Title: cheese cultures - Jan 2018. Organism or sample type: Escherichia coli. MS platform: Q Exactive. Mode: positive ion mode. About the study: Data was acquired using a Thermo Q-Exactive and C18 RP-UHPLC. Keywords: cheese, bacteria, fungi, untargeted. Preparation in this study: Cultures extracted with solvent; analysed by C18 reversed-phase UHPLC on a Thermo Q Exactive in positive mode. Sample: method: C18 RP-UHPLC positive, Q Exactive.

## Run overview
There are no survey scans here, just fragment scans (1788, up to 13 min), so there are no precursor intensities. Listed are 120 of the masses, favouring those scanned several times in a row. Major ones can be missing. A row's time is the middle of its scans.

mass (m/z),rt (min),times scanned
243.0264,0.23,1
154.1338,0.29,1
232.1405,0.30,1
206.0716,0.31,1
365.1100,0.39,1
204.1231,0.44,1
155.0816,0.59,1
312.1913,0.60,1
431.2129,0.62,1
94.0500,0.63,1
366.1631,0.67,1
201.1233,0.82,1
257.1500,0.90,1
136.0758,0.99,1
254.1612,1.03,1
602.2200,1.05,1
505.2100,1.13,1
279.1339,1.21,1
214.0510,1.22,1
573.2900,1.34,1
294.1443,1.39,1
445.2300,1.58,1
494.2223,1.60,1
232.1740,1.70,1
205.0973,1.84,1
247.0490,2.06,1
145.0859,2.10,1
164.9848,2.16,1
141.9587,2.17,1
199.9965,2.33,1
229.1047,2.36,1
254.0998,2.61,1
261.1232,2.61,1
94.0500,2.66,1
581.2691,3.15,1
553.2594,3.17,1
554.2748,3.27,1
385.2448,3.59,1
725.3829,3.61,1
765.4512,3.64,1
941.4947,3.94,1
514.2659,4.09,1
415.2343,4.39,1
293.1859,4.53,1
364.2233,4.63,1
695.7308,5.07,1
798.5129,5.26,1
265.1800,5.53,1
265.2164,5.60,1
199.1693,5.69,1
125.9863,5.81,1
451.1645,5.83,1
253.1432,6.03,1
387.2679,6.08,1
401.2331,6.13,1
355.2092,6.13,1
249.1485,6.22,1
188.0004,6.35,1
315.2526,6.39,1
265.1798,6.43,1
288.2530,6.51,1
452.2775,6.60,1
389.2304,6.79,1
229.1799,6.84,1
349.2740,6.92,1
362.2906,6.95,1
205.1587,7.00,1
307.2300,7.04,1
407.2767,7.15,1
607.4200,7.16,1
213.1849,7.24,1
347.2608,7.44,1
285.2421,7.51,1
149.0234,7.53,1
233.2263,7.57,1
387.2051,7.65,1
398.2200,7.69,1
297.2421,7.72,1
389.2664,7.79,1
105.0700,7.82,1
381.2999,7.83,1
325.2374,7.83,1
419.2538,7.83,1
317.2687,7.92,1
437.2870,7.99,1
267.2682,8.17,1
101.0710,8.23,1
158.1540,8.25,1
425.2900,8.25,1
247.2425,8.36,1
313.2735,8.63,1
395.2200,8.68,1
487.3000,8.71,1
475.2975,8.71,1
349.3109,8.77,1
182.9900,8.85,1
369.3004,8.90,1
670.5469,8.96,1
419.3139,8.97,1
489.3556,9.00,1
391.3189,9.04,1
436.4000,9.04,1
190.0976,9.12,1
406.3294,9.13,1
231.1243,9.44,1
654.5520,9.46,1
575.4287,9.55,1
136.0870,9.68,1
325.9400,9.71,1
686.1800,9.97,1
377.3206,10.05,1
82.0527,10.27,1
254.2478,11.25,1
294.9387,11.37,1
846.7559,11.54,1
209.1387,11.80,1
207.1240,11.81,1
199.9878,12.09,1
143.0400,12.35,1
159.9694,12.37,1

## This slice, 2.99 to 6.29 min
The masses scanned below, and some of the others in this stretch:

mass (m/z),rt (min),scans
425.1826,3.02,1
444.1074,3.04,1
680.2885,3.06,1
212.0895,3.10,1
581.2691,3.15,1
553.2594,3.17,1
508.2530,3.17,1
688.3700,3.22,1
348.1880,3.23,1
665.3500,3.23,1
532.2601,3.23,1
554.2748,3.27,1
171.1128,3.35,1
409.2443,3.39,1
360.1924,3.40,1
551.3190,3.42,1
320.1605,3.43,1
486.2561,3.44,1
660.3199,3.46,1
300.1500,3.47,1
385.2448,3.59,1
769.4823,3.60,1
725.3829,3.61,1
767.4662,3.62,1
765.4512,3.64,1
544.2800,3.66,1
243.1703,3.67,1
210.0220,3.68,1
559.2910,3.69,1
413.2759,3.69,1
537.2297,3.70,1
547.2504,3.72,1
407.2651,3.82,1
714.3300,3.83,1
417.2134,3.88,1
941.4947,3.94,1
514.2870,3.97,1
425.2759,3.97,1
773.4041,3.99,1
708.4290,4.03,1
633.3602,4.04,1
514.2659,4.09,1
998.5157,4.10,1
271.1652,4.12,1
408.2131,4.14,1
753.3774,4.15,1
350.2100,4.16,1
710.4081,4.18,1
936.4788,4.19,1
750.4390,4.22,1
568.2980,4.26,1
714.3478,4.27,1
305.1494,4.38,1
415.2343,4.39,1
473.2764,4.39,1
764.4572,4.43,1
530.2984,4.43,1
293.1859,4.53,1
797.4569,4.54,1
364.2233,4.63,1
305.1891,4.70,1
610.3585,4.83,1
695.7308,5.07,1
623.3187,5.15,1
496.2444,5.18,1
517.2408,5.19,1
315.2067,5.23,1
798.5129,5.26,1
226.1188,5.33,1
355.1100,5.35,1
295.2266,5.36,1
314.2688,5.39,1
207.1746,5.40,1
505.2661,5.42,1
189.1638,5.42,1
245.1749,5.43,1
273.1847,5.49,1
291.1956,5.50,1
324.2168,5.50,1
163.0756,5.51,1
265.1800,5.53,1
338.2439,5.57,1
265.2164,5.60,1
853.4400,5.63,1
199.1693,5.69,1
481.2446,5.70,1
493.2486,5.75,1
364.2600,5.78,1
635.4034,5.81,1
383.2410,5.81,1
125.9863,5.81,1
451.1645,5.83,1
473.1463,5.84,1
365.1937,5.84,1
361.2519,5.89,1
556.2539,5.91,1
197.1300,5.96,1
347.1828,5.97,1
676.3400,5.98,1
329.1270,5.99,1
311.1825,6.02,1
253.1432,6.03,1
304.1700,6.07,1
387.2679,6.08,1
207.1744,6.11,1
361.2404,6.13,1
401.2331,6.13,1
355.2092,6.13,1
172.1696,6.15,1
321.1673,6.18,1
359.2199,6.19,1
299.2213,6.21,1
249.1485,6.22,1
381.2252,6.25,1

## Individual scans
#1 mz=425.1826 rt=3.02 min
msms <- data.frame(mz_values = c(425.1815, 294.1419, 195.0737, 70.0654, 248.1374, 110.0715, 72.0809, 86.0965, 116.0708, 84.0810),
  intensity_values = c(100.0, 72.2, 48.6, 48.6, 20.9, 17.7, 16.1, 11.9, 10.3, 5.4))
C17H30N4NaO5S+; most likely C17H30N4O5S as [M+Na]+. No structure assigned.
Ranked candidates for C17H30N4O5S [M+Na]+:
8% CSCCC(NC(=O)C(NC(=O)C1CCCN1C(=O)CN)C(C)C)C(=O)O (in silico)
3% CSCCC(NC(=O)C(NC(=O)CNC(=O)C1CCCN1)C(C)C)C(=O)O (in silico)
89% something else
Peak assignments:
m/z 425.1815 precursor
m/z 294.1419 C12H21N3NaO4+
m/z 248.1374 C11H19N3NaO2+
m/z 195.0737 C7H12N2NaO3+
m/z 116.0708 C5H10NO2+
m/z 110.0715 C5H8N3+
m/z 86.0965 C5H12N+
m/z 84.0810 C5H10N+
m/z 72.0809 C4H10N+
m/z 70.0654 C4H8N+

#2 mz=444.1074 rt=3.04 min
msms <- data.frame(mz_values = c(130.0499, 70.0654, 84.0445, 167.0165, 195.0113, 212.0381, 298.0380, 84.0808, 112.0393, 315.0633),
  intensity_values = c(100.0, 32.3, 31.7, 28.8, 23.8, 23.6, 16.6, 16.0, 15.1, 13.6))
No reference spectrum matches. Tentative formulas, best first: C17H22N3O9S+ 0.77. If right, neutral C17H21N3O9S, [M+H]+. If C17H22N3O9S+: peaks explained: 315.0633 C12H15N2O6S+, 298.0380 C12H12NO6S+, 212.0381 C9H10NO3S+, 195.0113 C9H7O3S+, 167.0165 C8H7O2S+, 130.0499 C5H8NO3+, 112.0393 C5H6NO2+, 84.0808 C5H10N+, 84.0445 C4H6NO+, 70.0654 C4H8N+.

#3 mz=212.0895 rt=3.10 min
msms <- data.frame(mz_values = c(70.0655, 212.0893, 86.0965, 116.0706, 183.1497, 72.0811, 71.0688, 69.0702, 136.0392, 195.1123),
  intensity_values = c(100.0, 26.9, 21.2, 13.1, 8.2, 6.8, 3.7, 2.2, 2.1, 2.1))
C8H15NNaO4+; most likely C8H15NO4 as [M+Na]+. No structure assigned. This ion alone may not settle the call.
Peak assignments:
m/z 212.0893 precursor
m/z 116.0706 C5H10NO2+ (loss of C3H5NaO2)
m/z 86.0965 C5H12N+
m/z 72.0811 C4H10N+
m/z 70.0655 C4H8N+

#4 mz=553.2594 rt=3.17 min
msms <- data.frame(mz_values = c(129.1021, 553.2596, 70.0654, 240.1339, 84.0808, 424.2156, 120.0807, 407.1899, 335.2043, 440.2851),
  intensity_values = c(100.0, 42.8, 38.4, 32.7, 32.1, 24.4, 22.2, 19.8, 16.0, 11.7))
C22H38N6NaO9+; most likely C22H38N6O9 as [M+Na]+. No structure assigned. This ion alone may not settle the call.
Peak assignments:
m/z 553.2596 precursor
m/z 440.2851 C21H38N5O5+
m/z 424.2156 C17H31N5NaO6+
m/z 240.1339 C11H18N3O3+
m/z 129.1021 C6H13N2O+
m/z 120.0807 C8H10N+
m/z 84.0808 C5H10N+
m/z 70.0654 C4H8N+

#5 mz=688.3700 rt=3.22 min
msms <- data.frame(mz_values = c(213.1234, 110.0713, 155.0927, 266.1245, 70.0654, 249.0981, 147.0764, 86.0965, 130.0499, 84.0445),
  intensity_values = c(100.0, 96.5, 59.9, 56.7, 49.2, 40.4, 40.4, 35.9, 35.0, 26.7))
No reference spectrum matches. No formula scored well. Low-mass fragments fit 155.0927 C6H11N4O+, 147.0764 C5H11N2O3+, 130.0499 C5H8NO3+, 110.0713 C5H8N3+, 86.0965 C5H12N+, 84.0445 C4H6NO+, 70.0654 C4H8N+. Commonly read as 110.0713 (histidine immonium), 86.0965 (leucine or isoleucine immonium), 84.0445 (glutamate or glutamine fragment), though other structures fit.

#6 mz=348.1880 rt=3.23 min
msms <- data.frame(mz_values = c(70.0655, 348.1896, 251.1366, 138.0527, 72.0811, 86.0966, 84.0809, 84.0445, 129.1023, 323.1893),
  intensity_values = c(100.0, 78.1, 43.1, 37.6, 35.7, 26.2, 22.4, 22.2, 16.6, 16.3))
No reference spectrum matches. No formula scored well. Low-mass fragments fit 129.1023 C6H13N2O+, 86.0966 C5H12N+, 84.0809 C5H10N+, 84.0445 C4H6NO+, 72.0811 C4H10N+, 70.0655 C4H8N+. Commonly read as 86.0966 (leucine or isoleucine immonium), 84.0809 (lysine or pipecolate immonium), 84.0445 (glutamate or glutamine fragment), though other structures fit.

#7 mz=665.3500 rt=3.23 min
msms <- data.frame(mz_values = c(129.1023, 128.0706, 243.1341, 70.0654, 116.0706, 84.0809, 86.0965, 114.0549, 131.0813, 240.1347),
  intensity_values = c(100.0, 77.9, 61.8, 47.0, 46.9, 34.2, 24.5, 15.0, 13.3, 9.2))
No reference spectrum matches. Tentative formulas, best first: C30H53N2O14+ 0.45. Low-mass fragments fit 131.0813 C5H11N2O2+, 129.1023 C6H13N2O+, 128.0706 C6H10NO2+, 116.0706 C5H10NO2+, 114.0549 C5H8NO2+, 86.0965 C5H12N+, 84.0809 C5H10N+, 70.0654 C4H8N+. Commonly read as 86.0965 (leucine or isoleucine immonium), 84.0809 (lysine or pipecolate immonium), 70.0654 (proline immonium), though other structures fit.

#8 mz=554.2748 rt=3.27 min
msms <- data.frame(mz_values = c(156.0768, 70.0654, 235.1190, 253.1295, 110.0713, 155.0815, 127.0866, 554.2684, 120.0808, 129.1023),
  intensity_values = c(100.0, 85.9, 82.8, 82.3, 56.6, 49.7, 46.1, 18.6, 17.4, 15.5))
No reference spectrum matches. No formula scored well. Low-mass fragments fit 156.0768 C6H10N3O2+, 155.0815 C7H11N2O2+, 129.1023 C6H13N2O+, 127.0866 C6H11N2O+, 120.0808 C8H10N+, 110.0713 C5H8N3+, 70.0654 C4H8N+. Commonly read as 120.0808 (phenylalanine immonium), 110.0713 (histidine immonium), 70.0654 (proline immonium), though other structures fit.

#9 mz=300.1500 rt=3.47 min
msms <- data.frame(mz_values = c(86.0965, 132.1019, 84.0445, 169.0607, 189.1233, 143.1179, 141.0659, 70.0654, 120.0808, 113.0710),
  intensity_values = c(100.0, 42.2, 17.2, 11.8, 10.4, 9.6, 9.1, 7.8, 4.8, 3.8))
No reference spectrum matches. No formula scored well. Low-mass fragments fit 143.1179 C7H15N2O+, 141.0659 C6H9N2O2+, 86.0965 C5H12N+, 84.0445 C4H6NO+, 70.0654 C4H8N+. Commonly read as 86.0965 (leucine or isoleucine immonium), 84.0445 (glutamate or glutamine fragment), though other structures fit.

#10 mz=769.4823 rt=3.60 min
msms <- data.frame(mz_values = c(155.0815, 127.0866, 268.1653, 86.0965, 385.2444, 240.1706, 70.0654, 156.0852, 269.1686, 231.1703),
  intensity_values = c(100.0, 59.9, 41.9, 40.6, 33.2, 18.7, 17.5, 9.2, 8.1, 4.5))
C36H65N8O10+; most likely C18H32N4O5 as [2M+H]+. No structure assigned. This ion alone may not settle the call.
Peak assignments:
m/z 268.1653 C13H22N3O3+
m/z 240.1706 C12H22N3O2+
m/z 231.1703 C11H23N2O3+
m/z 155.0815 C7H11N2O2+
m/z 127.0866 C6H11N2O+
m/z 86.0965 C5H12N+
m/z 70.0654 C4H8N+

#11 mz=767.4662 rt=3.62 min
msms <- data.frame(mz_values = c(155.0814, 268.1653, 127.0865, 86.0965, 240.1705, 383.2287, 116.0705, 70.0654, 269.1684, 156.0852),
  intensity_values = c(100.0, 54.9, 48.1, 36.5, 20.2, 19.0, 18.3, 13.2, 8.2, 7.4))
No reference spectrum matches. No formula scored well. Low-mass fragments fit 155.0814 C7H11N2O2+, 127.0865 C6H11N2O+, 116.0705 C5H10NO2+, 86.0965 C5H12N+, 70.0654 C4H8N+. Commonly read as 86.0965 (leucine or isoleucine immonium), though other structures fit.

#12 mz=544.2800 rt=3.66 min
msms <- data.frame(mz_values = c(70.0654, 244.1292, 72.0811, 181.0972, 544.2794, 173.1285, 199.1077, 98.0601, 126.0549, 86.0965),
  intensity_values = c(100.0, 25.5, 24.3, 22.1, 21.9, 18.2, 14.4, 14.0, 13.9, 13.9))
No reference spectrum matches. Tentative formulas, best first: C32H38N3O5+ 0.14. Low-mass fragments fit 173.1285 C8H17N2O2+, 126.0549 C6H8NO2+, 98.0601 C5H8NO+, 86.0965 C5H12N+, 72.0811 C4H10N+, 70.0654 C4H8N+. Commonly read as 70.0654 (proline immonium), though other structures fit.

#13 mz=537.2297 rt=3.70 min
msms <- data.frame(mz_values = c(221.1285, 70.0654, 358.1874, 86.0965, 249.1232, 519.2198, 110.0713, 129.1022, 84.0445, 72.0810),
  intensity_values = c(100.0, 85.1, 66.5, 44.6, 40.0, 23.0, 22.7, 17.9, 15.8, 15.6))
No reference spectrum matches. Tentative formulas, best first: C23H33N6O9+ 0.15. Neutral losses: H2O to 519.2198. Low-mass fragments fit 129.1022 C6H13N2O+, 110.0713 C5H8N3+, 86.0965 C5H12N+, 84.0445 C4H6NO+, 72.0810 C4H10N+, 70.0654 C4H8N+. Commonly read as 110.0713 (histidine immonium), 86.0965 (leucine or isoleucine immonium), 84.0445 (glutamate or glutamine fragment), though other structures fit.

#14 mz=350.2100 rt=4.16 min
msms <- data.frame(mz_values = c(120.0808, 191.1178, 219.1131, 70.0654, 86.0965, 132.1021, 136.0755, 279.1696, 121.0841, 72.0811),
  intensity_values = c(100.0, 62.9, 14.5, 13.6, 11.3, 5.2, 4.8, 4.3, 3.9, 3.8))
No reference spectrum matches. No formula scored well. Low-mass fragments fit 132.1021 C6H14NO2+, 120.0808 C8H10N+, 86.0965 C5H12N+, 70.0654 C4H8N+. Commonly read as 120.0808 (phenylalanine immonium), though other structures fit.

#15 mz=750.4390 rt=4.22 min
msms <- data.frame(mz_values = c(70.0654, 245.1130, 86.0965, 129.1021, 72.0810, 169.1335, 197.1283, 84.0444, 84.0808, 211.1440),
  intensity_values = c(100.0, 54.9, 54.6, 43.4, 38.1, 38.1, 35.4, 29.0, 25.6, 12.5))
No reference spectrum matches. No formula scored well. Low-mass fragments fit 129.1021 C6H13N2O+, 86.0965 C5H12N+, 84.0808 C5H10N+, 84.0444 C4H6NO+, 72.0810 C4H10N+, 70.0654 C4H8N+. Commonly read as 86.0965 (leucine or isoleucine immonium), 84.0808 (lysine or pipecolate immonium), 84.0444 (glutamate or glutamine fragment), though other structures fit.

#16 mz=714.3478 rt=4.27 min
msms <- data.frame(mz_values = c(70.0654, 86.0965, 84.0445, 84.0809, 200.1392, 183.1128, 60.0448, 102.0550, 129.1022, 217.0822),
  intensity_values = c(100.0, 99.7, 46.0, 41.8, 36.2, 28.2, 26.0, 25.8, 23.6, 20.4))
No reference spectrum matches. No formula scored well. Low-mass fragments fit 129.1022 C6H13N2O+, 102.0550 C4H8NO2+, 86.0965 C5H12N+, 84.0809 C5H10N+, 84.0445 C4H6NO+, 70.0654 C4H8N+, 60.0448 C2H6NO+. Commonly read as 86.0965 (leucine or isoleucine immonium), 84.0809 (lysine or pipecolate immonium), 84.0445 (glutamate or glutamine fragment), though other structures fit.

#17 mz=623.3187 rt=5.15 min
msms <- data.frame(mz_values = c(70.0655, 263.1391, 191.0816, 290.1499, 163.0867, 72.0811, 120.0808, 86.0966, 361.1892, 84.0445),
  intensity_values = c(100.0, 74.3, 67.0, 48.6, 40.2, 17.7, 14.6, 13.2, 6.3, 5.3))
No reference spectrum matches. No formula scored well. Low-mass fragments fit 120.0808 C8H10N+, 86.0966 C5H12N+, 84.0445 C4H6NO+, 72.0811 C4H10N+, 70.0655 C4H8N+. Commonly read as 70.0655 (proline immonium), though other structures fit.

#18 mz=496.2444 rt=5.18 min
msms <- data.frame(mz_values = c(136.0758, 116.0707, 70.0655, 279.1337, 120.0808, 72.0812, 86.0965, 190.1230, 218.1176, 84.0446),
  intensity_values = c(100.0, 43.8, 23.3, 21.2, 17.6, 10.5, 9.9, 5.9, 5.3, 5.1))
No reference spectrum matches. Tentative formulas, best first: C27H34N3O6+ 0.39. Low-mass fragments fit 136.0758 C8H10NO+, 120.0808 C8H10N+, 116.0707 C5H10NO2+, 86.0965 C5H12N+, 84.0446 C4H6NO+, 72.0812 C4H10N+, 70.0655 C4H8N+. Commonly read as 136.0758 (tyrosine immonium), 120.0808 (phenylalanine immonium), 70.0655 (proline immonium), though other structures fit.

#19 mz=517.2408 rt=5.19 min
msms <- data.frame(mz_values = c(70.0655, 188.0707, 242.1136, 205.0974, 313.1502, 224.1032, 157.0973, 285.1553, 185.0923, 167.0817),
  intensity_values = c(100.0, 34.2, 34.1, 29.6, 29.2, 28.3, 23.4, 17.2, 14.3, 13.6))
C24H33N6O7+; most likely C24H32N6O7 as [M+H]+. No structure assigned.
Ranked candidates for C24H32N6O7 [M+H]+:
23% CC(NC(=O)CNC(=O)C(CO)NC(=O)C1CCCN1)C(=O)NC(Cc1c[nH]c2ccccc12)C(=O)O (in silico)
77% something else
Peak assignments:
m/z 313.1502 C13H21N4O5+
m/z 285.1553 C12H21N4O4+
m/z 242.1136 C10H16N3O4+
m/z 224.1032 C10H14N3O3+
m/z 205.0974 C11H13N2O2+
m/z 188.0707 C11H10NO2+
m/z 185.0923 C8H13N2O3+
m/z 167.0817 C8H11N2O2+
m/z 157.0973 C7H13N2O2+
m/z 70.0655 C4H8N+

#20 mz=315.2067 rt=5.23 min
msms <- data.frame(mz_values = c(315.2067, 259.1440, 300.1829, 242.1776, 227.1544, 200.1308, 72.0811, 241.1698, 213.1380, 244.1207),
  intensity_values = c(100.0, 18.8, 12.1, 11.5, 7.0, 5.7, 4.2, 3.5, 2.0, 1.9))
Composition C19H27N2O2+; not identified further.
Peak assignments:
m/z 315.2067 precursor
m/z 300.1829 C18H24N2O2+•
m/z 259.1440 C15H19N2O2+ (loss of C4H8)
m/z 244.1207 C14H16N2O2+•
m/z 242.1776 C16H22N2+•
m/z 241.1698 C16H21N2+ (loss of C3H6O2)
m/z 227.1544 C15H19N2+ (loss of C4H8O2)
m/z 213.1380 C14H17N2+
m/z 200.1308 C13H16N2+•
m/z 72.0811 C4H10N+

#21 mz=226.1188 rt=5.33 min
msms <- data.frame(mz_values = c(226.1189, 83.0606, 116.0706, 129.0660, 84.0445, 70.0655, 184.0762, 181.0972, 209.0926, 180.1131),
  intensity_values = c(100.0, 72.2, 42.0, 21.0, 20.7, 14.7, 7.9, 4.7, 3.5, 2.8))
C10H16N3O3+; most likely C10H15N3O3 as [M+H]+. No structure assigned. Class: Carboxylic acids and derivatives.
Ranked candidates for C10H15N3O3 [M+H]+:
17% NC1=NC(C(=O)N2CCCC2C(=O)O)CC1 (in silico)
83% something else
Peak assignments:
m/z 226.1189 precursor
m/z 209.0926 C10H13N2O3+ (loss of NH3)
m/z 181.0972 C9H13N2O2+ (loss of CH3NO)
m/z 129.0660 C5H9N2O2+ (loss of C5H7NO)
m/z 116.0706 C5H10NO2+
m/z 84.0445 C4H6NO+
m/z 83.0606 C4H7N2+
m/z 70.0655 C4H8N+

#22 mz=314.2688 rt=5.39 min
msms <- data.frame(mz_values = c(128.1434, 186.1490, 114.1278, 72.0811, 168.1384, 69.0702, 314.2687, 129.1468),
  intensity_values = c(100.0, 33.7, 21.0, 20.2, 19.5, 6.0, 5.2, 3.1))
Composition C18H36NO3+; not identified further.
Peak assignments:
m/z 314.2687 precursor
m/z 186.1490 C10H20NO2+
m/z 168.1384 C10H18NO+
m/z 128.1434 C8H18N+
m/z 114.1278 C7H16N+
m/z 72.0811 C4H10N+
m/z 69.0702 C5H9+

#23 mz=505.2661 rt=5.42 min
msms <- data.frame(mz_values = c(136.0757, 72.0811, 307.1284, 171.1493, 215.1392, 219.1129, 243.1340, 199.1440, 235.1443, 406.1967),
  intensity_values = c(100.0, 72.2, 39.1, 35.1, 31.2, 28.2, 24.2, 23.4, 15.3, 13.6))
C25H37N4O7+; most likely C25H36N4O7 as [M+H]+. No structure assigned.
Ranked candidates for C25H36N4O7 [M+H]+:
15% CC(=O)OC(C)C1NC(=O)C(Cc2ccc(O)cc2)NC(=O)C(C(C)C)NC(=O)C(C(C)C)NC1=O (in silico)
85% something else
Peak assignments:
m/z 406.1967 C20H28N3O6+ (loss of C5H9NO)
m/z 307.1284 C15H19N2O5+
m/z 243.1340 C11H19N2O4+
m/z 235.1443 C13H19N2O2+
m/z 219.1129 C12H15N2O2+
m/z 215.1392 C10H19N2O3+
m/z 199.1440 C10H19N2O2+
m/z 171.1493 C9H19N2O+
m/z 136.0757 C8H10NO+
m/z 72.0811 C4H10N+

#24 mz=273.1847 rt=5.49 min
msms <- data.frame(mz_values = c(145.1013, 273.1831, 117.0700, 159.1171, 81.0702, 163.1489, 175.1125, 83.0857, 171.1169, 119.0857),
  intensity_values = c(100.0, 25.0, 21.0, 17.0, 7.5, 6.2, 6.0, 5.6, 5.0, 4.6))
Composition C18H25O2+; not identified further.
Peak assignments:
m/z 273.1831 precursor
m/z 175.1125 C12H15O+ (loss of C6H10O)
m/z 171.1169 C13H15+
m/z 163.1489 C12H19+
m/z 159.1171 C12H15+
m/z 145.1013 C11H13+
m/z 119.0857 C9H11+
m/z 117.0700 C9H9+
m/z 83.0857 C6H11+
m/z 81.0702 C6H9+

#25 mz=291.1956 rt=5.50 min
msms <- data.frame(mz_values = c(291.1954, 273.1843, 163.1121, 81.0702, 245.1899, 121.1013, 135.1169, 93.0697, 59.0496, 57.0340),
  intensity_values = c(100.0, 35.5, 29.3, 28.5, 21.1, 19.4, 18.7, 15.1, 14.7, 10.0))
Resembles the [M+H-2H2O]+ spectrum of FA 18:2;O3 (m/z 293.2111); the precursor differs by -H2. Ion formula C18H27O3+. The scaffold is a hypothesis.
Peak assignments:
m/z 291.1954 precursor
m/z 273.1843 C18H25O2+ (loss of H2O)
m/z 245.1899 C17H25O+ (loss of CH2O2)
m/z 163.1121 C11H15O+
m/z 135.1169 C10H15+
m/z 121.1013 C9H13+
m/z 93.0697 C7H9+
m/z 81.0702 C6H9+

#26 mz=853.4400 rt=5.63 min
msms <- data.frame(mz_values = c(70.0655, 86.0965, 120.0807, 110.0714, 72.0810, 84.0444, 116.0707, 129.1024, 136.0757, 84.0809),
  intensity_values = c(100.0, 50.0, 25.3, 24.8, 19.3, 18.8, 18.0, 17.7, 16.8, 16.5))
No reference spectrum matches. No formula scored well. Low-mass fragments fit 136.0757 C8H10NO+, 129.1024 C6H13N2O+, 120.0807 C8H10N+, 116.0707 C5H10NO2+, 110.0714 C5H8N3+, 86.0965 C5H12N+, 84.0809 C5H10N+, 84.0444 C4H6NO+, 72.0810 C4H10N+, 70.0655 C4H8N+. Commonly read as 136.0757 (tyrosine immonium), 120.0807 (phenylalanine immonium), 110.0714 (histidine immonium), though other structures fit.

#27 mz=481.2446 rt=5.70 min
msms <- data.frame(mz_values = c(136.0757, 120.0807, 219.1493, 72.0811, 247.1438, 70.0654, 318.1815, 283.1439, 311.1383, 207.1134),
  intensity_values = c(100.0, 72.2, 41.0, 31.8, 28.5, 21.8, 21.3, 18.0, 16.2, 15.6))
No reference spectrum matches. Tentative formulas, best first: C26H33N4O5+ 0.17. Low-mass fragments fit 136.0757 C8H10NO+, 120.0807 C8H10N+, 72.0811 C4H10N+, 70.0654 C4H8N+. Commonly read as 136.0757 (tyrosine immonium), 120.0807 (phenylalanine immonium), 70.0654 (proline immonium), though other structures fit.

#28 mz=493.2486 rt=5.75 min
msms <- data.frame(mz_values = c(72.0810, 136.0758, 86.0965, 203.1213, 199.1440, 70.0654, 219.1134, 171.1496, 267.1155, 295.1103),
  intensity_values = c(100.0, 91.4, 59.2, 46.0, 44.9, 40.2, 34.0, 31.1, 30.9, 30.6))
Tentative composition C24H37N4O5S+.
Peak assignments:
m/z 295.1103 C14H19N2O3S+
m/z 267.1155 C13H19N2O2S+
m/z 219.1134 C12H15N2O2+
m/z 203.1213 C9H19N2OS+
m/z 199.1440 C10H19N2O2+
m/z 171.1496 C9H19N2O+
m/z 136.0758 C8H10NO+
m/z 86.0965 C5H12N+
m/z 72.0810 C4H10N+
m/z 70.0654 C4H8N+

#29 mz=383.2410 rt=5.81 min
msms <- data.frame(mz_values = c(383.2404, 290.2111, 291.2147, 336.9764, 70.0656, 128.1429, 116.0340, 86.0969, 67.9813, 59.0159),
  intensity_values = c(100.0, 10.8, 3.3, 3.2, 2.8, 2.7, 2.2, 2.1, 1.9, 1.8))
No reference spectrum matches. No formula scored well. Low-mass fragments fit 128.1429 C8H18N+, 116.0340 C4H6NO3+, 86.0969 C5H12N+, 70.0656 C4H8N+. Commonly read as 86.0969 (leucine or isoleucine immonium), 70.0656 (proline immonium), though other structures fit.

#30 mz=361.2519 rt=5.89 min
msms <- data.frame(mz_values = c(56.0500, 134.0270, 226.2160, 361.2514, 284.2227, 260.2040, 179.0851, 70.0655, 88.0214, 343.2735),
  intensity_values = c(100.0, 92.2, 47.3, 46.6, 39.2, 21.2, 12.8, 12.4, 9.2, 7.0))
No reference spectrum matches. Tentative formulas, best first: C18H37N2O3S+ 0.37. Low-mass fragments fit 70.0655 C4H8N+, 56.0500 C3H6N+.

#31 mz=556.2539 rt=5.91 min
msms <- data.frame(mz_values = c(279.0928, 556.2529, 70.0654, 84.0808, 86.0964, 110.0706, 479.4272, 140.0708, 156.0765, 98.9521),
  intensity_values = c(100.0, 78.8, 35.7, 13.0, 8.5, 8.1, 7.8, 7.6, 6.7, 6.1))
C29H35N5NaO5+; most likely C29H35N5O5 as [M+Na]+. No structure assigned. This ion alone may not settle the call.
Peak assignments:
m/z 556.2529 precursor
m/z 279.0928 C20H11N2+
m/z 156.0765 C6H10N3O2+
m/z 140.0708 C7H10NO2+
m/z 110.0706 C5H8N3+
m/z 86.0964 C5H12N+
m/z 84.0808 C5H10N+
m/z 70.0654 C4H8N+

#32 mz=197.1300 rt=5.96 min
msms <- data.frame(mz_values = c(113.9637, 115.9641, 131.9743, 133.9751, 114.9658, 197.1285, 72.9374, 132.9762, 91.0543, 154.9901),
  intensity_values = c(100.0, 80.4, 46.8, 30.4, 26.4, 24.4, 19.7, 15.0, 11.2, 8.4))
Tentative composition C13H18Na+. This ion alone may not settle the call. Much of the strong signal is not assigned to this ion.

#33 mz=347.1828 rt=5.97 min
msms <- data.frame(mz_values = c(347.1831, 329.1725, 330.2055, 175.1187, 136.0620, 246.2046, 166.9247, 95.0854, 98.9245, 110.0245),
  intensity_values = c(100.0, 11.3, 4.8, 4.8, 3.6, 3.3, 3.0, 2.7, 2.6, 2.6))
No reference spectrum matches. No formula scored well. Neutral losses: H2O to 329.1725. Low-mass fragments fit 136.0620 C5H6N5+, 110.0245 C5H4NO2+, 95.0854 C7H11+. Commonly read as 136.0620 (protonated adenine), though other structures fit.

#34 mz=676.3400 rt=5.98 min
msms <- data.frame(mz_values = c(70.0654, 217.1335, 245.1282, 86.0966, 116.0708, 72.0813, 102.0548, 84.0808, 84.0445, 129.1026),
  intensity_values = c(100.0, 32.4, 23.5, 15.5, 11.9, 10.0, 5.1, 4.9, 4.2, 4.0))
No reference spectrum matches. No formula scored well. Low-mass fragments fit 116.0708 C5H10NO2+, 102.0548 C4H8NO2+, 86.0966 C5H12N+, 72.0813 C4H10N+, 70.0654 C4H8N+. Commonly read as 86.0966 (leucine or isoleucine immonium), 70.0654 (proline immonium), though other structures fit.

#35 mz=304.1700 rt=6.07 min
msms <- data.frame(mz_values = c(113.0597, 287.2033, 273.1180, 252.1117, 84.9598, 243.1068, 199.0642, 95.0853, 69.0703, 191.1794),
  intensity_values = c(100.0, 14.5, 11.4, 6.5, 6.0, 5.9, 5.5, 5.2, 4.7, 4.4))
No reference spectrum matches. No formula scored well. Low-mass fragments fit 113.0597 C6H9O2+, 95.0853 C7H11+.

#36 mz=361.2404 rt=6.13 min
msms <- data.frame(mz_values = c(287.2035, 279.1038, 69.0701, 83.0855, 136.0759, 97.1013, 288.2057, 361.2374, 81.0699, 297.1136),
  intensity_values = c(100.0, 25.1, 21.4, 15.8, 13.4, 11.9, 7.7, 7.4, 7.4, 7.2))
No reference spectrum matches. Tentative formulas, best first: C19H37O4S+ 0.12. Low-mass fragments fit 136.0759 C8H10NO+, 97.1013 C7H13+, 83.0855 C6H11+, 81.0699 C6H9+, 69.0701 C5H9+.

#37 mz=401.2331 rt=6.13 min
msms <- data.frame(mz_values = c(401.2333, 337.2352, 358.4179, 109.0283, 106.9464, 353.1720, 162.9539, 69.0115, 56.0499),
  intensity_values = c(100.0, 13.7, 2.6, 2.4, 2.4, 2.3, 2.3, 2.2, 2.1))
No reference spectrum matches. No formula scored well. Low-mass fragments fit 109.0283 C6H5O2+, 56.0499 C3H6N+.

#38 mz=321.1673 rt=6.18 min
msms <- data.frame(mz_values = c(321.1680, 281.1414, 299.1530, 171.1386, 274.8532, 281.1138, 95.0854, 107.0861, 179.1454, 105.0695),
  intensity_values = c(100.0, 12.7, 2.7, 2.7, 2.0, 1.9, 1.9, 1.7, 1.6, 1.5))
Tentative composition C16H26NaO5+. This spectrum alone may not be enough to confirm it.

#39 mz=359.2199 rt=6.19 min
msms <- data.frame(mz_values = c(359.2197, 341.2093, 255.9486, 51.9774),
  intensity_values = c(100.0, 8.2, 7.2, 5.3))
Tentative composition C20H32NaO4+.

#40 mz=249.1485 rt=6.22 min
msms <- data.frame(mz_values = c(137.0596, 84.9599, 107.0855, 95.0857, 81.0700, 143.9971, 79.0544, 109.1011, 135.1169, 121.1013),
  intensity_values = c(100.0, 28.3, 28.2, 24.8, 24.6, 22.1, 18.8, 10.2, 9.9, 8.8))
C15H21O3+; most likely C15H20O3 as [M+H]+. No structure assigned.
Ranked candidates for C15H20O3 [M+H]+:
24% 1-(4-hydroxy-3-methoxyphenyl)oct-7-en-3-one, C=CCCCC(=O)CCc1ccc(O)c(OC)c1
76% something else
Peak assignments:
m/z 137.0596 C8H9O2+
m/z 135.1169 C10H15+
m/z 121.1013 C9H13+
m/z 109.1011 C8H13+
m/z 107.0855 C8H11+
m/z 95.0857 C7H11+
m/z 81.0700 C6H9+
m/z 79.0544 C6H7+

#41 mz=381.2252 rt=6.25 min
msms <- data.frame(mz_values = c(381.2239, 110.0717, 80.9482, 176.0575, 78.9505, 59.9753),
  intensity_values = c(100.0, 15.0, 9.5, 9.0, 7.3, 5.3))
Composition C19H34NaO6+; not identified further. This ion alone may not settle the call.

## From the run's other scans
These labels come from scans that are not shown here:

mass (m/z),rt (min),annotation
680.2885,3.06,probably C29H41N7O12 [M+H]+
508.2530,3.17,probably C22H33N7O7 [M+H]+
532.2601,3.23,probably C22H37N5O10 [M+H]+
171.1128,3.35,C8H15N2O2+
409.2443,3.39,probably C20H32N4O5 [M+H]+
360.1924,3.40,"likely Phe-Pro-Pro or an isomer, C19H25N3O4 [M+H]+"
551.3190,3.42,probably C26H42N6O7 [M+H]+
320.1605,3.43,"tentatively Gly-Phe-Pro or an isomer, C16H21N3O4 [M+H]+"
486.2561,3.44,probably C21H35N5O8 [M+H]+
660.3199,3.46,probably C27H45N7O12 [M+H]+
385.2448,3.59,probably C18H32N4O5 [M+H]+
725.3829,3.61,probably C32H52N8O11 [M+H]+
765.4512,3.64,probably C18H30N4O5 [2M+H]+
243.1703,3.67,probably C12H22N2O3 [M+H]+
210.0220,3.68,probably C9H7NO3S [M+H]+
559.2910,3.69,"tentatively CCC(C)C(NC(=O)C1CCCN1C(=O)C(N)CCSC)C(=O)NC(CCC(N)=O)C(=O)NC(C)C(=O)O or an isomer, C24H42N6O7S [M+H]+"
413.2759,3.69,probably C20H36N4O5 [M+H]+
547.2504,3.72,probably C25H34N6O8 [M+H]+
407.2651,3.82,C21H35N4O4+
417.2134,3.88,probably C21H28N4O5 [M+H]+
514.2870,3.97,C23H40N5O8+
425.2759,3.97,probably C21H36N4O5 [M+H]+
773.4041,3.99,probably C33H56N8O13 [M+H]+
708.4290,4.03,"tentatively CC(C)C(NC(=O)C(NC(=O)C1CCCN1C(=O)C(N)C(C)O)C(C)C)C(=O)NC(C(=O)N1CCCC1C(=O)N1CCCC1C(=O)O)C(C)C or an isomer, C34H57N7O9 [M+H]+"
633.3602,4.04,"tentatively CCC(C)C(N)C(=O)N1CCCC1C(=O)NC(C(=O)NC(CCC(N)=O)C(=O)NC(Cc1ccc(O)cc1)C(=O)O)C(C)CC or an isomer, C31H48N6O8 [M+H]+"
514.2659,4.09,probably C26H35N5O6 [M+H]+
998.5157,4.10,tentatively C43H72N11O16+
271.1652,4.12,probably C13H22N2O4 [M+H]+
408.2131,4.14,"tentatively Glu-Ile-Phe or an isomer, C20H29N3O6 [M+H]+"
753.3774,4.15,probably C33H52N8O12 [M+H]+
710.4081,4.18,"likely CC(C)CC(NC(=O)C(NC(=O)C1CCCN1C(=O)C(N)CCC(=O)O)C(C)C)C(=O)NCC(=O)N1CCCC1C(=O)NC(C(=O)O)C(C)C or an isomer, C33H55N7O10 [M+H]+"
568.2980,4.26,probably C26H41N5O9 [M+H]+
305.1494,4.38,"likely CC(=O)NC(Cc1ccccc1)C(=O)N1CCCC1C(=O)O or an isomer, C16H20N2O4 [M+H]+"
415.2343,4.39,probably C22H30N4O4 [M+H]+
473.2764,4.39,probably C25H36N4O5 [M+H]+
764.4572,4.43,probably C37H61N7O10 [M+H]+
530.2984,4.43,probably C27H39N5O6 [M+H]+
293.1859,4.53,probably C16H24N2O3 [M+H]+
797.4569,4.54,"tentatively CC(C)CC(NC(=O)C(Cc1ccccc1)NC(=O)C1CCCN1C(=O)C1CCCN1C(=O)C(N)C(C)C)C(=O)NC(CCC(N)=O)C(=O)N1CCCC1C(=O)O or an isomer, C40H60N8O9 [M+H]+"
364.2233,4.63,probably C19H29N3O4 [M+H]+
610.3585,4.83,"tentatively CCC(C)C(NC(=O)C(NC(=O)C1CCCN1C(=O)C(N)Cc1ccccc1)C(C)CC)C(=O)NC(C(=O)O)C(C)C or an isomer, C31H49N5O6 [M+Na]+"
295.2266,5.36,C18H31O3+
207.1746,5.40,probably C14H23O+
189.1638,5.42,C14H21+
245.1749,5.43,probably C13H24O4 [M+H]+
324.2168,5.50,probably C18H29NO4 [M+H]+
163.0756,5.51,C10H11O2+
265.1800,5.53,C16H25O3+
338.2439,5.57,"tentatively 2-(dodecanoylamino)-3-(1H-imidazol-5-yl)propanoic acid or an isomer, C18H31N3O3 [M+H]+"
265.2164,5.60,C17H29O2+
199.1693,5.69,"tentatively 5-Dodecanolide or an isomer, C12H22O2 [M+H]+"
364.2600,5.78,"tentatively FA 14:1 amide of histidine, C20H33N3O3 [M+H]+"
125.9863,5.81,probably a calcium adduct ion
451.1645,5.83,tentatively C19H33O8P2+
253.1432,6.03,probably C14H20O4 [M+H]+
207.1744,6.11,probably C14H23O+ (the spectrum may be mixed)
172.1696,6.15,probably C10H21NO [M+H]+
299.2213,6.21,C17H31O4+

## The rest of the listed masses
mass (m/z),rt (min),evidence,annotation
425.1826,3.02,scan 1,probably C17H30N4O5S [M+Na]+
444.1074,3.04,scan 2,no label
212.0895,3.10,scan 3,probably C8H15NO4 [M+Na]+
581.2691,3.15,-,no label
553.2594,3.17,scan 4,probably C22H38N6O9 [M+Na]+
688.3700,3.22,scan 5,no label
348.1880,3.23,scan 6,no label
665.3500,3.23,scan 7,no label
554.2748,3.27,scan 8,no label
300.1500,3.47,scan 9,no label
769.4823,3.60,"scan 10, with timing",probably [2M+H]+ of the molecule that gives 385.2448 (C18H32N4O5)
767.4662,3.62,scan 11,no label
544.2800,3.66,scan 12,no label
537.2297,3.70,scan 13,no label
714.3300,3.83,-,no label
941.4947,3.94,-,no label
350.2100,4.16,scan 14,no label
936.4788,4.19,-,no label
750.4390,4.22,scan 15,no label
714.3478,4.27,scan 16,no label
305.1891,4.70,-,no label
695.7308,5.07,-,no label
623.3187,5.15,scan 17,no label
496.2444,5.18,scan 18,no label
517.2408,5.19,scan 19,probably C24H32N6O7 [M+H]+
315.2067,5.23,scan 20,C19H27N2O2+
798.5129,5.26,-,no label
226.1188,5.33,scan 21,probably C10H15N3O3 [M+H]+
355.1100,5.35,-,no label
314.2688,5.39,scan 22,C18H36NO3+
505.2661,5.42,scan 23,probably C25H36N4O7 [M+H]+
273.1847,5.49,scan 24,C18H25O2+
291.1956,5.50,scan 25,C18H27O3+
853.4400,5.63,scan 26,no label
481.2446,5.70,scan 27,no label
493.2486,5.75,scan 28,tentatively C24H37N4O5S+
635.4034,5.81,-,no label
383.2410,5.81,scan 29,no label
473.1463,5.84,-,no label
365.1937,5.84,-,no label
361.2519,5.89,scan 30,no label
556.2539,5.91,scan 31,probably C29H35N5O5 [M+Na]+
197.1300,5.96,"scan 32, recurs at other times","tentatively C13H18Na+ (the spectrum may be mixed) (perhaps background, or a peak's tail)"
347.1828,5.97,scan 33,no label
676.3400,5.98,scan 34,no label
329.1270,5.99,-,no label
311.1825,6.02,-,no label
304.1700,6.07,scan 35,no label
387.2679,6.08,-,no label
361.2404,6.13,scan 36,no label
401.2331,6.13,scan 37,no label
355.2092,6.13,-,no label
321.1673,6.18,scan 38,tentatively C16H26NaO5+
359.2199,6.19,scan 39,tentatively C20H32NaO4+
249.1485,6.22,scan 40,probably C15H20O3 [M+H]+
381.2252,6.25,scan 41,probably C19H34NaO6+

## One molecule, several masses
- At 3.59 min, 2 masses probably come from one molecule, C18H32N4O5: 385.2448 [M+H]+ and 769.4823 [2M+H]+.